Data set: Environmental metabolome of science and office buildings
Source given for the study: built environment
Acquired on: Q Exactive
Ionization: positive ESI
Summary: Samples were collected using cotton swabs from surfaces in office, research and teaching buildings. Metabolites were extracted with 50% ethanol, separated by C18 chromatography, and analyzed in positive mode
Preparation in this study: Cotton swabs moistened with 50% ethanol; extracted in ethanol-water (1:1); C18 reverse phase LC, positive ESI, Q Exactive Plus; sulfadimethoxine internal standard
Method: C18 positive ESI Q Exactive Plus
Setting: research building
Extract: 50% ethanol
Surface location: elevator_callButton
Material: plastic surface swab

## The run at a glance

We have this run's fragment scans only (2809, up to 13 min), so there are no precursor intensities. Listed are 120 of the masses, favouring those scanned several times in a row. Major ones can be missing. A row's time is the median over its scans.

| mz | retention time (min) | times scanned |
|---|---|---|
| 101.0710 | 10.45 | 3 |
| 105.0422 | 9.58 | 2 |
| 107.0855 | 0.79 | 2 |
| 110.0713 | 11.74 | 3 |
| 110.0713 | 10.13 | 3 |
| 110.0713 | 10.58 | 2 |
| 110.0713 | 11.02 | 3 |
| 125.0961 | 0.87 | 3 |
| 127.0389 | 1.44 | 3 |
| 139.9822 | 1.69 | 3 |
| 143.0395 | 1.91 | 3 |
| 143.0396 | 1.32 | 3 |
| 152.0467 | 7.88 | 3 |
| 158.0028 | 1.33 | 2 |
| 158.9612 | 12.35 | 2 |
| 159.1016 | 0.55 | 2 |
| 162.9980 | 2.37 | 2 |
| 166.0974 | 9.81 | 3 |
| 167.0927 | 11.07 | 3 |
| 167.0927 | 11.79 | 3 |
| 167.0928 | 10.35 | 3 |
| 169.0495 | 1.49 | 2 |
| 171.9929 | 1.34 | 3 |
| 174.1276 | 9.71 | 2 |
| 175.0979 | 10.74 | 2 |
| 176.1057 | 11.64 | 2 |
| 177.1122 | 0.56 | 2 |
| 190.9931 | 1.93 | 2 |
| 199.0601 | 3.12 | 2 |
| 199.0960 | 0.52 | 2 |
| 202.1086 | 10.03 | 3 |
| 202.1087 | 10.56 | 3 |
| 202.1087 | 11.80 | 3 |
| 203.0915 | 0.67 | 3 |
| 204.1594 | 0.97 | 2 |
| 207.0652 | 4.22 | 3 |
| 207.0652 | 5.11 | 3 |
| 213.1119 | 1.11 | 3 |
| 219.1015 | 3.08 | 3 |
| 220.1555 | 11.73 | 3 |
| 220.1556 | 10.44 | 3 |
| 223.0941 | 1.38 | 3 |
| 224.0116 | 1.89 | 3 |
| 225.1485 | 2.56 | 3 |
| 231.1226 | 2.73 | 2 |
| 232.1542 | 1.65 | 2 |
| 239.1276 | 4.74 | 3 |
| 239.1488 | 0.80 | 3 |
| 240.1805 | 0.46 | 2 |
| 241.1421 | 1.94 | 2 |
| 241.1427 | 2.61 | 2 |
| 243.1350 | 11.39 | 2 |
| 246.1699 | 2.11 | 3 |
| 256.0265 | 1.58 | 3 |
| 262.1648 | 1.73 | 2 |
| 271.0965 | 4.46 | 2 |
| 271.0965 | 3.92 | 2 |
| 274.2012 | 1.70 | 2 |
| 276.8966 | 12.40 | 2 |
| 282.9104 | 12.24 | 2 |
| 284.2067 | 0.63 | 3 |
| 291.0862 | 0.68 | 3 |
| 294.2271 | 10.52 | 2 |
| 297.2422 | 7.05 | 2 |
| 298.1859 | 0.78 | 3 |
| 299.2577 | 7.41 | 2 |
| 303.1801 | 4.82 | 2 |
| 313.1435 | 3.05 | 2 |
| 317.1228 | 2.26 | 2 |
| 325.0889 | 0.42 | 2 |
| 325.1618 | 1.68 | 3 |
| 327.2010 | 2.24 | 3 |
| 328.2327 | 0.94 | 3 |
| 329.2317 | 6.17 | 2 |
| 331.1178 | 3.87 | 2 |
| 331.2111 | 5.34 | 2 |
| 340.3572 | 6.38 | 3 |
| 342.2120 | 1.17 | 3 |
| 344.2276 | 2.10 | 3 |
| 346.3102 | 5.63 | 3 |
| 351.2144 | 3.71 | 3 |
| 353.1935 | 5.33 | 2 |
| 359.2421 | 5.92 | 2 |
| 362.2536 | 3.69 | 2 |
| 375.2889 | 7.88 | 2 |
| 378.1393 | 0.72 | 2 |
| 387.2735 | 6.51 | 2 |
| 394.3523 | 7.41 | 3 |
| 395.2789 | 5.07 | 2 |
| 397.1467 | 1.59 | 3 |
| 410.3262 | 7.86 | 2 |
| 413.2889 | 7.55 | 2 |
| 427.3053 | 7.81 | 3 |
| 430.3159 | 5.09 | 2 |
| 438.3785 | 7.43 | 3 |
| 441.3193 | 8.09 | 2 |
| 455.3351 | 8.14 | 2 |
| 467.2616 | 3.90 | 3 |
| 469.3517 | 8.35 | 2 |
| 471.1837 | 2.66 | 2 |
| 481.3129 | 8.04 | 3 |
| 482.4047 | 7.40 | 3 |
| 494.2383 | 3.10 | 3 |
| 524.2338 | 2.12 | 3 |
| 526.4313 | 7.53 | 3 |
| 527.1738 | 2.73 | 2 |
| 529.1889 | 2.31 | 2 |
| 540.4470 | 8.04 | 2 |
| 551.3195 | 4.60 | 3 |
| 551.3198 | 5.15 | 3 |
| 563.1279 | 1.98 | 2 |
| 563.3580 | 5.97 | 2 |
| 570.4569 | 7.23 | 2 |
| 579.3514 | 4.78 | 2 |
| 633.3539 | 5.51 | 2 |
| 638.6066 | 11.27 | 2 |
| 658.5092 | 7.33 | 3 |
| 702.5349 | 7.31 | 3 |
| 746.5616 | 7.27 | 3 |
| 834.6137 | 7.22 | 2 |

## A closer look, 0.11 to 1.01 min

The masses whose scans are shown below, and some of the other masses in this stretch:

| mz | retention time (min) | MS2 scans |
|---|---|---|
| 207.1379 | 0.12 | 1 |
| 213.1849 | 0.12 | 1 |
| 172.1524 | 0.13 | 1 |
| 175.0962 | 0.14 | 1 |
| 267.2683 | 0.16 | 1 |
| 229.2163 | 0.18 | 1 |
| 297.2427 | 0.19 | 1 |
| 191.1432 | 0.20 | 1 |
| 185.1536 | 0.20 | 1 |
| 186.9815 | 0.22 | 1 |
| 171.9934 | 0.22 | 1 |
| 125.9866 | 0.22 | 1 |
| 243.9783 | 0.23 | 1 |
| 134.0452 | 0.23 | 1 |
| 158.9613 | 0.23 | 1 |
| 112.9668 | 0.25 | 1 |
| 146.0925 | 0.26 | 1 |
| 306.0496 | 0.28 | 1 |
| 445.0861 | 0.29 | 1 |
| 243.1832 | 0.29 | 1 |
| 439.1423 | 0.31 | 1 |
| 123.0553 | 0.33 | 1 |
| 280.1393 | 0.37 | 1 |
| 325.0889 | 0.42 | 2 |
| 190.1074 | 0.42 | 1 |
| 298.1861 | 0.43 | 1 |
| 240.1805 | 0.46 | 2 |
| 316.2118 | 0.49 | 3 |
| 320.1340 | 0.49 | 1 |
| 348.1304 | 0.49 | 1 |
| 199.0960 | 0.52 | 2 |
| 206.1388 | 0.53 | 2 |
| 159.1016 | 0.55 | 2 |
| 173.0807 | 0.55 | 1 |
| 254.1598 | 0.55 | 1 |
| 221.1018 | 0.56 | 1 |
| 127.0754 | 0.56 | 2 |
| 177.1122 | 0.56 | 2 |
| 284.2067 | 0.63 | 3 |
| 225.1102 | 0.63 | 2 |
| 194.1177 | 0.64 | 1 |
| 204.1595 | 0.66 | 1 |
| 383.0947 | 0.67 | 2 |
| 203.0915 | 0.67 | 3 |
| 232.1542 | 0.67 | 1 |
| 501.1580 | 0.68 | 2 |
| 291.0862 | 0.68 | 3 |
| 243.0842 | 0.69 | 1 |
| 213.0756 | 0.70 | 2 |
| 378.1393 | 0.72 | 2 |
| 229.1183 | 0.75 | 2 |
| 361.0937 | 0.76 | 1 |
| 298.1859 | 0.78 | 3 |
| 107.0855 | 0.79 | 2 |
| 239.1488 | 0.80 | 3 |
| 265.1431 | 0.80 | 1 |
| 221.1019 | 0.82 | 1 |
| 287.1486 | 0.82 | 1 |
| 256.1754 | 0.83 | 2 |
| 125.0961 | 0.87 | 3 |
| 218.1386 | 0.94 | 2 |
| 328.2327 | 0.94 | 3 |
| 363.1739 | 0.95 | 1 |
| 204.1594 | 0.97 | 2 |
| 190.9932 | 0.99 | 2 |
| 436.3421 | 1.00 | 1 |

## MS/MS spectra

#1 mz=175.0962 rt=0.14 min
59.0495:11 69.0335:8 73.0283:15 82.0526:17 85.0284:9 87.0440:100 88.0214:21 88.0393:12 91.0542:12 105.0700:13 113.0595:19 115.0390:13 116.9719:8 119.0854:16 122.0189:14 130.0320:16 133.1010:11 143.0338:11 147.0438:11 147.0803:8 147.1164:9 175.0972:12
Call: Tentative composition C8H15O4+. (p = 0.78).
Peak formulas, by exact mass: 175.0972 C8H15O4+ precursor; 115.0390 C5H7O3+ (loss of C3H8O); 113.0595 C6H9O2+ (loss of C2H6O2); 91.0542 C7H7+; 87.0440 C4H7O2+ (loss of C4H8O2); 85.0284 C4H5O2+ (loss of C4H10O2); 73.0283 C3H5O2+; 69.0335 C4H5O+; 59.0495 C3H7O+

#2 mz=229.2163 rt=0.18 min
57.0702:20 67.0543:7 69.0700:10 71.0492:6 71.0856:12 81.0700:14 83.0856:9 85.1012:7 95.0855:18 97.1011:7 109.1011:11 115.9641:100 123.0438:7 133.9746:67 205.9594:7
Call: Likely formula C14H28O2 ([M+H]+, ion C14H29O2+). Much of the strong signal is not assigned to this ion.

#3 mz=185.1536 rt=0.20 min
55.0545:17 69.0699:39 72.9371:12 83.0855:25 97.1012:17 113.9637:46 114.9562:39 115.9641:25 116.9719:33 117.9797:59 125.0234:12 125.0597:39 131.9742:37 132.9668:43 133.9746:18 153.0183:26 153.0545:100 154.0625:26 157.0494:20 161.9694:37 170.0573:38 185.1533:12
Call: Likely formula C11H20O2 ([M+H]+, ion C11H21O2+). Much of the strong signal is not assigned to this ion.

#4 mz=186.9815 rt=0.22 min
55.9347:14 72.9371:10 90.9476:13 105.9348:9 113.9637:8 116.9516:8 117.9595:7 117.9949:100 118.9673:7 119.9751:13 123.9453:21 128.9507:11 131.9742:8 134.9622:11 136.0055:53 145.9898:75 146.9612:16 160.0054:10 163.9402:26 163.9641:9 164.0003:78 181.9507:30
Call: Likely inorganic or metal-containing ion. (p = 0.80)

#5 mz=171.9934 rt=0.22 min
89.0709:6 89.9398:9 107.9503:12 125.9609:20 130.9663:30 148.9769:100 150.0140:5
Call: Likely inorganic or metal-containing ion. (p = 0.80)

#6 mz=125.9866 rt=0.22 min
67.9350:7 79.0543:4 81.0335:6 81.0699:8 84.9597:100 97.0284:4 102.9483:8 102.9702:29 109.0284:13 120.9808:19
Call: Probably not a sample metabolite as such: calcium adduct ion, CaC3H4NO2+. (p = 0.65)

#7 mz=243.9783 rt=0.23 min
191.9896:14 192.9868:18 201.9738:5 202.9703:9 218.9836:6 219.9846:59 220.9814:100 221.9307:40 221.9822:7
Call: Likely inorganic or metal-containing ion. (p = 0.80)

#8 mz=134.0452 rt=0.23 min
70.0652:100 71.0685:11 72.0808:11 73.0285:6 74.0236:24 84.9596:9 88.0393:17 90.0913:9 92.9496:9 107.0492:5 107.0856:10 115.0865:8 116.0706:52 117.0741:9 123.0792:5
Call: Composition C4H8NO4+; not identified further.

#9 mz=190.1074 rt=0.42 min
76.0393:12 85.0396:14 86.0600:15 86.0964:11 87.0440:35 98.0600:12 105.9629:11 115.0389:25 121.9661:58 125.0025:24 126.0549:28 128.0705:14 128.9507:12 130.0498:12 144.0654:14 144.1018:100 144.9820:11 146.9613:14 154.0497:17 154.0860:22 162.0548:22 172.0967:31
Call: Composition C8H16NO4+; not identified further. (p = 1.00). Class: Carboxylic acids and derivatives.
Peak formulas, by exact mass: 172.0967 C8H14NO3+ (loss of H2O); 154.0860 C8H12NO2+ (loss of 2 H2O); 144.1018 C7H14NO2+ (loss of CH2O2); 144.0654 C6H10NO3+ (loss of C2H6O); 130.0498 C5H8NO3+ (loss of C3H8O); 128.0705 C6H10NO2+ (loss of C2H6O2); 126.0549 C6H8NO2+; 115.0389 C5H7O3+ (loss of C3H9NO); 98.0600 C5H8NO+ (loss of C3H8O3); 87.0440 C4H7O2+; 86.0964 C5H12N+; 86.0600 C4H8NO+; 76.0393 C2H6NO2+

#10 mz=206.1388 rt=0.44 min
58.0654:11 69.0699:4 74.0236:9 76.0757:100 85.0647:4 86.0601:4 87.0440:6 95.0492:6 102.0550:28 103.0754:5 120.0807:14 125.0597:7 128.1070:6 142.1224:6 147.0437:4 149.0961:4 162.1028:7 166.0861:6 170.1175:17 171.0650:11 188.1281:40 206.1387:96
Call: Tentative: Dexpanthenol (C9H19NO4, [M+H]+), CC(C)(CO)C(O)C(=O)NCCCO, or a close isomer.
Peak formulas, by exact mass: 206.1387 C9H20NO4+ precursor; 188.1281 C9H18NO3+ (loss of H2O); 170.1175 C9H16NO2+ (loss of 2 H2O); 142.1224 C8H16NO+ (loss of CH2O2 + H2O); 103.0754 C5H11O2+; 102.0550 C4H8NO2+; 95.0492 C6H7O+; 86.0601 C4H8NO+; 85.0647 C5H9O+; 76.0757 C3H10NO+; 74.0236 C2H4NO2+; 69.0699 C5H9+; 58.0654 C3H8N+

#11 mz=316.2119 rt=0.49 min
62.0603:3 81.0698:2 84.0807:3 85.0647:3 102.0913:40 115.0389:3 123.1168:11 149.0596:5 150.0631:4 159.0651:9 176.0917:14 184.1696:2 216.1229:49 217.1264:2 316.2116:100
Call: Likely formula C16H29NO5 ([M+H]+, ion C16H30NO5+). (p = 0.98).
Peak formulas, by exact mass: 316.2116 C16H30NO5+ precursor; 216.1229 C10H18NO4+; 184.1696 C11H22NO+; 176.0917 C7H14NO4+; 159.0651 C7H11O4+; 149.0596 C9H9O2+; 123.1168 C9H15+; 115.0389 C5H7O3+; 102.0913 C5H12NO+; 85.0647 C5H9O+; 84.0807 C5H10N+; 81.0698 C6H9+; 62.0603 C2H8NO+
Candidates for C16H29NO5 [M+H]+, with the chance of each: COC(=O)CCC(=O)OCCN1C(C)(C)CC(O)CC1(C)C 0.49; C=C(CC(=O)OC)OOCCN1C(C)(C)CC(O)CC1(C)C 0.06; COC(=O)CCC(=O)OCCN1C(C)(C)CCC(O)C1(C)C 0.03; none of these 0.42

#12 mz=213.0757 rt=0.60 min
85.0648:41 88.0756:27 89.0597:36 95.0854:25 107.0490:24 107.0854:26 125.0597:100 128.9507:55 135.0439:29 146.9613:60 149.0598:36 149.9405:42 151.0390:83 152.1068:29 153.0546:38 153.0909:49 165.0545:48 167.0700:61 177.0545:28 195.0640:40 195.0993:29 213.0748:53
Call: Likely formula C10H12O5 ([M+H]+, ion C10H13O5+). (p = 0.98).
Peak formulas, by exact mass: 213.0748 C10H13O5+ precursor; 177.0545 C10H9O3+ (loss of 2 H2O); 167.0700 C9H11O3+ (loss of CH2O2); 165.0545 C9H9O3+ (loss of CH4O2); 153.0546 C8H9O3+ (loss of C2H4O2); 151.0390 C8H7O3+ (loss of C2H6O2); 149.0598 C9H9O2+ (loss of CH2O2 + H2O); 135.0439 C8H7O2+ (loss of C2H6O3); 125.0597 C7H9O2+ (loss of C3H4O3); 107.0854 C8H11+; 107.0490 C7H7O+; 95.0854 C7H11+; 89.0597 C4H9O2+; 85.0648 C5H9O+

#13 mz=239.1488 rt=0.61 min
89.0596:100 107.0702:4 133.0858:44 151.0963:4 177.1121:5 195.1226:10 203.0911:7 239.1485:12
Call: Composition C10H23O6+; not identified further. (p = 1.00). Class: Organooxygen compounds. May be an in-source fragment.
Peak formulas, by exact mass: 239.1485 C10H23O6+ precursor; 195.1226 C8H19O5+ (loss of C2H4O); 177.1121 C8H17O4+ (loss of C2H6O2); 151.0963 C6H15O4+ (loss of C4H8O2); 133.0858 C6H13O3+; 107.0702 C4H11O3+; 89.0596 C4H9O2+

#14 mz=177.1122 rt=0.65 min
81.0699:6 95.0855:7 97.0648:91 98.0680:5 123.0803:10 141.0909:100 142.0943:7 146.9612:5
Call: Likely formula C8H16O4 ([M+H]+, ion C8H17O4+). (p = 0.97).
Peak formulas, by exact mass: 141.0909 C8H13O2+ (loss of 2 H2O); 123.0803 C8H11O+ (loss of 3 H2O); 97.0648 C6H9O+; 95.0855 C7H11+; 81.0699 C6H9+
Candidates for C8H16O4 [M+H]+, with the chance of each: CC(O)C1(O)CCC(O)OC1C (in silico) 0.18; 2,3-Dihydropyrenophorolic acid, CC(O)CCC(O)CCC(=O)O 0.04; none of these 0.78

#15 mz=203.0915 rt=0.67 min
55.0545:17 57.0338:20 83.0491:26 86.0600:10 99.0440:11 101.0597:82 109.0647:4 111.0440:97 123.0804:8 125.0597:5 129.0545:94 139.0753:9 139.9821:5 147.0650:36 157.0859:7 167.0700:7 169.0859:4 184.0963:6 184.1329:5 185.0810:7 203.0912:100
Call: Composition C9H15O5+; not identified further. (p = 1.00).
Peak formulas, by exact mass: 203.0912 C9H15O5+ precursor; 185.0810 C9H13O4+ (loss of H2O); 167.0700 C9H11O3+ (loss of 2 H2O); 157.0859 C8H13O3+ (loss of CH2O2); 147.0650 C6H11O4+ (loss of C3H4O); 139.0753 C8H11O2+ (loss of CH2O2 + H2O); 129.0545 C6H9O3+ (loss of C3H6O2); 125.0597 C7H9O2+ (loss of C2H6O3); 123.0804 C8H11O+ (loss of CH4O4); 111.0440 C6H7O2+ (loss of C3H8O3); 109.0647 C7H9O+ (loss of C2H6O4); 101.0597 C5H9O2+; 99.0440 C5H7O2+; 83.0491 C5H7O+; 57.0338 C3H5O+; 55.0545 C4H7+
Candidates, with the chance of each: 6-(2,3-dihydroxypropoxy)-6-oxohexanoic acid, O=C(O)CCCCC(=O)OCC(O)CO as [M+H-H2O]+ 0.09; 6-(oxiran-2-ylmethoxy)-6-oxohexanoic acid, O=C(O)CCCCC(=O)OCC1CO1 as [M+H]+ 0.03; O=C1CCCCC(=O)OCC(O)CO1 as [M+H]+ (in silico) 0.03; none of these 0.85

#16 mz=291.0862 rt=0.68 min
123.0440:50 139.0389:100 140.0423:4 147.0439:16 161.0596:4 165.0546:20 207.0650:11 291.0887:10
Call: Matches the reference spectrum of epicatechin. Formula C15H14O6, ion [M+H]+, structure Oc1cc(O)c2c(c1)OC(c1ccc(O)c(O)c1)C(O)C2. The spectrum does not separate it from 3`,4,4`,5,7-Pentahydroxyflavan (Oc1cc(O)c2c(c1)OC(c1ccc(O)c(O)c1)CC2O). Class: Flavonoids.
Peak formulas, by exact mass: 291.0887 C15H15O6+ precursor; 207.0650 C11H11O4+ (loss of C4H4O2); 165.0546 C9H9O3+; 161.0596 C10H9O2+; 147.0439 C9H7O2+; 139.0389 C7H7O3+; 123.0440 C7H7O2+

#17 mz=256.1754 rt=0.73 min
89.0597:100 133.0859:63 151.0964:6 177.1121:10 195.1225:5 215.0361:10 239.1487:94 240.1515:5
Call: [M+NH4]+ of C10H22O6; best candidate, uncertain: pentaethylene glycol, OCCOCCOCCOCCOCCO. (p = 0.63).
Peak formulas, by exact mass: 239.1487 C10H23O6+ (loss of NH3); 195.1225 C8H19O5+ (loss of C2H7NO); 177.1121 C8H17O4+; 151.0964 C6H15O4+; 133.0859 C6H13O3+; 89.0597 C4H9O2+
Candidates for C10H22O6 [M+NH4]+, with the chance of each: pentaethylene glycol, OCCOCCOCCOCCOCCO 0.63; none of these 0.37

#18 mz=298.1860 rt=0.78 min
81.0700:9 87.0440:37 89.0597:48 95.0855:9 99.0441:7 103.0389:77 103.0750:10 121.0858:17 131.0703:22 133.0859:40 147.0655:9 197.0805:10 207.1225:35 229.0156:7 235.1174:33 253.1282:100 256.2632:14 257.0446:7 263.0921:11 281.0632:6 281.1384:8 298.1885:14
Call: Likely formula C12H24O7 ([M+NH4]+, ion C12H28NO7+). (p = 0.94).
Peak formulas, by exact mass: 298.1885 C12H28NO7+ precursor; 253.1282 C10H21O7+ (loss of C2H7N); 235.1174 C10H19O6+; 207.1225 C9H19O5+ (loss of C3H9NO2); 147.0655 C6H11O4+; 133.0859 C6H13O3+; 131.0703 C6H11O3+; 121.0858 C5H13O3+; 103.0750 C5H11O2+; 103.0389 C4H7O3+; 99.0441 C5H7O2+; 95.0855 C7H11+; 89.0597 C4H9O2+; 87.0440 C4H7O2+; 81.0700 C6H9+
Candidates for C12H24O7 [M+NH4]+, with the chance of each: CCOC(=O)COCCOCCOCCOCCO 0.48; none of these 0.52

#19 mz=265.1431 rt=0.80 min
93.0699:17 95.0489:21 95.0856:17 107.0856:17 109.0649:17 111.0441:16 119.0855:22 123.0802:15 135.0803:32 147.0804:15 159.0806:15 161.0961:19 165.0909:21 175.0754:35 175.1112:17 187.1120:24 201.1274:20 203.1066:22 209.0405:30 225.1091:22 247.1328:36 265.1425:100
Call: Composition C15H21O4+; not identified further. (p = 1.00).
Peak formulas, by exact mass: 265.1425 C15H21O4+ precursor; 247.1328 C15H19O3+ (loss of H2O); 203.1066 C13H15O2+ (loss of C2H6O2); 201.1274 C14H17O+ (loss of CH2O2 + H2O); 187.1120 C13H15O+ (loss of C2H6O3); 175.1112 C12H15O+ (loss of C3H6O3); 175.0754 C11H11O2+ (loss of C4H10O2); 165.0909 C10H13O2+; 161.0961 C11H13O+; 159.0806 C11H11O+; 147.0804 C10H11O+; 135.0803 C9H11O+; 123.0802 C8H11O+; 119.0855 C9H11+; 111.0441 C6H7O2+; 109.0649 C7H9O+; 107.0856 C8H11+; 95.0856 C7H11+; 95.0489 C6H7O+; 93.0699 C7H9+

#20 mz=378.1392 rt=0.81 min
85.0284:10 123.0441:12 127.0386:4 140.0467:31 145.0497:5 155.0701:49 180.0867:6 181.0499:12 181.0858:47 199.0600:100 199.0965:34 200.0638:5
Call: [M+NH4]+ of C15H20O10: Glucosyringic acid, COc1cc(C(=O)O)cc(OC)c1OC1OC(CO)C(O)C(O)C1O, or an isomer much like it. (p = 0.94). Class: Tannins.
Peak formulas, by exact mass: 199.0965 C10H15O4+; 199.0600 C9H11O5+; 181.0858 C10H13O3+; 181.0499 C9H9O4+; 180.0867 C6H14NO5+; 155.0701 C8H11O3+; 145.0497 C6H9O4+; 140.0467 C7H8O3+•; 127.0386 C6H7O3+; 123.0441 C7H7O2+; 85.0284 C4H5O2+
Candidates for C15H20O10 [M+NH4]+, with the chance of each: Glucosyringic acid, COc1cc(C(=O)O)cc(OC)c1OC1OC(CO)C(O)C(O)C1O 0.35; Benzoic acid + 1O, 2MeO, O-Hex, COc1cc(C(=O)OC2OC(CO)C(O)C(O)C2O)cc(OC)c1O 0.18; none of these 0.47

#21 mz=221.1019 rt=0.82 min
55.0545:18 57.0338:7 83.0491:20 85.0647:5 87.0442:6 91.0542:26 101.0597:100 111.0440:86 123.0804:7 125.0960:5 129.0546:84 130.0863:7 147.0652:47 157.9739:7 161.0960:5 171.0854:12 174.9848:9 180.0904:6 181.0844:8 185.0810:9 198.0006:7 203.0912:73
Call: Composition C9H17O6+; not identified further. (p = 1.00).
Peak formulas, by exact mass: 203.0912 C9H15O5+ (loss of H2O); 185.0810 C9H13O4+ (loss of 2 H2O); 147.0652 C6H11O4+ (loss of C3H6O2); 129.0546 C6H9O3+ (loss of C3H8O3); 125.0960 C8H13O+ (loss of CH4O5); 123.0804 C8H11O+; 111.0440 C6H7O2+; 101.0597 C5H9O2+; 91.0542 C7H7+; 87.0442 C4H7O2+; 85.0647 C5H9O+; 83.0491 C5H7O+; 57.0338 C3H5O+; 55.0545 C4H7+

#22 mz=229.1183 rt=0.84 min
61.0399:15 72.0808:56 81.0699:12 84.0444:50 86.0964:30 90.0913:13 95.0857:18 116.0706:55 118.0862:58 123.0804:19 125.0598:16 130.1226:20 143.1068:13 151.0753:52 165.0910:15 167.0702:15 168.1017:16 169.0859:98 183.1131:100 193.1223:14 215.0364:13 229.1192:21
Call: Composition C10H17N2O4+; not identified further. (p = 1.00). Class: Carboxylic acids and derivatives.
Peak formulas, by exact mass: 229.1192 C10H17N2O4+ precursor; 183.1131 C9H15N2O2+ (loss of CH2O2); 169.0859 C9H13O3+ (loss of CH4N2O); 168.1017 C9H14NO2+ (loss of CH3NO2); 167.0702 C9H11O3+ (loss of CH6N2O); 151.0753 C9H11O2+ (loss of CH6N2O2); 143.1068 C8H15O2+ (loss of C2H2N2O2); 130.1226 C7H16NO+ (loss of C3HNO3); 125.0598 C7H9O2+; 123.0804 C8H11O+; 118.0862 C5H12NO2+; 116.0706 C5H10NO2+; 95.0857 C7H11+; 90.0913 C4H12NO+; 86.0964 C5H12N+; 84.0444 C4H6NO+; 81.0699 C6H9+; 72.0808 C4H10N+

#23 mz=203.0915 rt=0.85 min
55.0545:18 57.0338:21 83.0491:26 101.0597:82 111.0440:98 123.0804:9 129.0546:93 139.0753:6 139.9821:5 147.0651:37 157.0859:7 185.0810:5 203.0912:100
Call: Composition C9H15O5+; not identified further. (p = 1.00).
Peak formulas, by exact mass: 203.0912 C9H15O5+ precursor; 185.0810 C9H13O4+ (loss of H2O); 157.0859 C8H13O3+ (loss of CH2O2); 147.0651 C6H11O4+ (loss of C3H4O); 139.0753 C8H11O2+ (loss of CH2O2 + H2O); 129.0546 C6H9O3+ (loss of C3H6O2); 123.0804 C8H11O+ (loss of CH4O4); 111.0440 C6H7O2+ (loss of C3H8O3); 101.0597 C5H9O2+; 83.0491 C5H7O+; 57.0338 C3H5O+; 55.0545 C4H7+

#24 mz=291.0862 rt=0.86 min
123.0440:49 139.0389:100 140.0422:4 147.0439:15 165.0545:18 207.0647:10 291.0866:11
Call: Level 2: epicatechin | C15H14O6 | [M+H]+ | Oc1cc(O)c2c(c1)OC(c1ccc(O)c(O)c1)C(O)C2 Alternative with the same formula: 3`,4,4`,5,7-Pentahydroxyflavan (Oc1cc(O)c2c(c1)OC(c1ccc(O)c(O)c1)CC2O).
Peak formulas, by exact mass: 291.0866 C15H15O6+ precursor; 207.0647 C11H11O4+ (loss of C4H4O2); 165.0545 C9H9O3+; 147.0439 C9H7O2+; 139.0389 C7H7O3+; 123.0440 C7H7O2+

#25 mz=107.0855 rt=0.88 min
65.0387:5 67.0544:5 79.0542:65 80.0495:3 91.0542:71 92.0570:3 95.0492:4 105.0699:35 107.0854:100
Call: Composition C8H11+; not identified further. May be an in-source fragment. (p = 1.00).
Peak formulas, by exact mass: 107.0854 C8H11+ precursor; 91.0542 C7H7+ (loss of CH4); 79.0542 C6H7+ (loss of C2H4); 67.0544 C5H7+ (loss of C3H4); 65.0387 C5H5+ (loss of C3H6)

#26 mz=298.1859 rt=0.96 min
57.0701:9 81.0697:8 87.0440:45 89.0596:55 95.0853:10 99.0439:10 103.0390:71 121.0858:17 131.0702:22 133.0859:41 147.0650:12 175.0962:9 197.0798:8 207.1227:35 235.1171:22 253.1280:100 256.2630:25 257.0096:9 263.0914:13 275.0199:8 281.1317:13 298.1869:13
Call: Likely formula C12H24O7 ([M+NH4]+, ion C12H28NO7+). (p = 0.94).
Peak formulas, by exact mass: 298.1869 C12H28NO7+ precursor; 253.1280 C10H21O7+ (loss of C2H7N); 235.1171 C10H19O6+; 207.1227 C9H19O5+ (loss of C3H9NO2); 147.0650 C6H11O4+; 133.0859 C6H13O3+; 131.0702 C6H11O3+; 121.0858 C5H13O3+; 103.0390 C4H7O3+; 99.0439 C5H7O2+; 95.0853 C7H11+; 89.0596 C4H9O2+; 87.0440 C4H7O2+; 81.0697 C6H9+; 57.0701 C4H9+

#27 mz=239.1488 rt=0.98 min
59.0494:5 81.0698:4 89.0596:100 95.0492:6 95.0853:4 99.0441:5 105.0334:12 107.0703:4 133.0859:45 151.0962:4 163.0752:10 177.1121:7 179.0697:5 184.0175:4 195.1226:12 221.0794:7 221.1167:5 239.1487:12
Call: This mass peaks at the same time as that of scan 17, and the two masses fit one molecule, C10H22O6, as [M+NH4]+ there and [M+H]+ here. So this ion is probably C10H23O6+.
Peak formulas, by exact mass: 239.1487 C10H23O6+ precursor; 195.1226 C8H19O5+ (loss of C2H4O); 177.1121 C8H17O4+ (loss of C2H6O2); 151.0962 C6H15O4+ (loss of C4H8O2); 133.0859 C6H13O3+; 107.0703 C4H11O3+; 105.0334 C7H5O+; 99.0441 C5H7O2+; 95.0853 C7H11+; 95.0492 C6H7O+; 89.0596 C4H9O2+; 81.0698 C6H9+; 59.0494 C3H7O+

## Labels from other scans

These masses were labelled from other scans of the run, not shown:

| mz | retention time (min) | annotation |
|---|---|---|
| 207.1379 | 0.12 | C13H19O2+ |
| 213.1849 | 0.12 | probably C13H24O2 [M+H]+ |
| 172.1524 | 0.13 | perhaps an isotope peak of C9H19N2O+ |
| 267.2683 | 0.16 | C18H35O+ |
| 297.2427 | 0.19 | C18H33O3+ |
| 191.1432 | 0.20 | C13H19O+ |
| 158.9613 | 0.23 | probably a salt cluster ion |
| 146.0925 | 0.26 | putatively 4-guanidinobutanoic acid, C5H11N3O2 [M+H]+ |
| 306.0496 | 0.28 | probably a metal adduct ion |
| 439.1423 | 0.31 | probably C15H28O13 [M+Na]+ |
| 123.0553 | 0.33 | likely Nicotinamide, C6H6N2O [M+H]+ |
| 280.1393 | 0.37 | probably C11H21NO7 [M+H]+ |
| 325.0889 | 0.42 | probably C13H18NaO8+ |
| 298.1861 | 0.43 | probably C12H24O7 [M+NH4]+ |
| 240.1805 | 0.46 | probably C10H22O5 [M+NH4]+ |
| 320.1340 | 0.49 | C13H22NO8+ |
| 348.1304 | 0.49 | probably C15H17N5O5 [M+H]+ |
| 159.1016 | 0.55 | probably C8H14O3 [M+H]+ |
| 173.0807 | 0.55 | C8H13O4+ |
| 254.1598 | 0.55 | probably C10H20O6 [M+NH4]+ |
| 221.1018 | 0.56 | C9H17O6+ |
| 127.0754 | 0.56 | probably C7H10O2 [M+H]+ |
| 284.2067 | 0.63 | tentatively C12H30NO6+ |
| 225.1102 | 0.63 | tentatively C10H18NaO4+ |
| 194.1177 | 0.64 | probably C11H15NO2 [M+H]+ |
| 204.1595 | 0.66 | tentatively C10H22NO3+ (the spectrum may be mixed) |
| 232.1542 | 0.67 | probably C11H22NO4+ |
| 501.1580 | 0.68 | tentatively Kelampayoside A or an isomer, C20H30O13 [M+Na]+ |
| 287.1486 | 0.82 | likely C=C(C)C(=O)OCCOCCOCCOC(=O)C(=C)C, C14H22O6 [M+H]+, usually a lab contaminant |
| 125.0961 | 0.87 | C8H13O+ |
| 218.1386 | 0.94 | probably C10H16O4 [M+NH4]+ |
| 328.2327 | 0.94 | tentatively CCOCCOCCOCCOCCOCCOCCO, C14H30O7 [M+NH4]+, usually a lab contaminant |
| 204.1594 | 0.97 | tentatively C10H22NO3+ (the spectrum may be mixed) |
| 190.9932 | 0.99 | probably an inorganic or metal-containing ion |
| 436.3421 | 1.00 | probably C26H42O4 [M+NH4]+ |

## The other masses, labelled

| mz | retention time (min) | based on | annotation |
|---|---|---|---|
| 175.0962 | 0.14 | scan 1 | tentatively C8H15O4+ |
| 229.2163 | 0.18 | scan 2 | probably C14H28O2 [M+H]+ (the spectrum may be mixed) |
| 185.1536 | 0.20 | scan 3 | probably C11H20O2 [M+H]+ (the spectrum may be mixed) |
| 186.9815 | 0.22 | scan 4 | probably an inorganic or metal-containing ion |
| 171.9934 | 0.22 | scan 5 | probably an inorganic or metal-containing ion |
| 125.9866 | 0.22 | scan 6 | probably a calcium adduct ion |
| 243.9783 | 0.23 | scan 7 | probably an inorganic or metal-containing ion |
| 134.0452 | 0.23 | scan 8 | probably C4H8NO4+ |
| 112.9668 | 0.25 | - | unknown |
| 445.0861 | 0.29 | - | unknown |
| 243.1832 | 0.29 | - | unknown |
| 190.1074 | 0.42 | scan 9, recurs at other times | C8H16NO4+ (perhaps background, or a peak's tail) |
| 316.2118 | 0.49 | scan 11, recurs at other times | probably C16H29NO5 [M+H]+ (perhaps background, or a peak's tail) |
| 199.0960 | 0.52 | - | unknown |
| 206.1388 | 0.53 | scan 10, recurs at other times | tentatively Dexpanthenol or an isomer, C9H19NO4 [M+H]+ (perhaps background, or a peak's tail) |
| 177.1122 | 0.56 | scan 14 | probably C8H16O4 [M+H]+ |
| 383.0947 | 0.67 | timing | probably [M+Na]+ of the molecule that gives 378.1393 (Glucosyringic acid or an isomer) |
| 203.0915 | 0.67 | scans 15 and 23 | C9H15O5+ |
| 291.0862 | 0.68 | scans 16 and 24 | putatively epicatechin or an isomer, C15H14O6 [M+H]+ |
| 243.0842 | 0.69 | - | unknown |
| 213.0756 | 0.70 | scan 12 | probably C10H12O5 [M+H]+ |
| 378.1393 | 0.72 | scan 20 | Glucosyringic acid or an isomer, C15H20O10 [M+NH4]+ |
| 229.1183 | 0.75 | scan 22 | C10H17N2O4+ |
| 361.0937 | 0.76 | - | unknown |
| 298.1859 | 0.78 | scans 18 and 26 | probably C12H24O7 [M+NH4]+ |
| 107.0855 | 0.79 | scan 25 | C8H11+ |
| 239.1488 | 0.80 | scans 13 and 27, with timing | probably [M+H]+ of the molecule that gives 256.1754 (tentatively pentaethylene glycol), usually a lab contaminant |
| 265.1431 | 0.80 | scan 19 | C15H21O4+ |
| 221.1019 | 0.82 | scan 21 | C9H17O6+ |
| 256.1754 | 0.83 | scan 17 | tentatively pentaethylene glycol, C10H22O6 [M+NH4]+, usually a lab contaminant |
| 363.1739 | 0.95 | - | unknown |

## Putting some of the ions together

- At 0.72 min, 2 masses probably come from one molecule, Glucosyringic acid or an isomer (C15H20O10): 378.1393 [M+NH4]+ and 383.0947 [M+Na]+.
- At 0.83 min, 2 masses probably come from one molecule, tentatively pentaethylene glycol (C10H22O6), usually a lab contaminant: 256.1754 [M+NH4]+ and 239.1488 [M+H]+.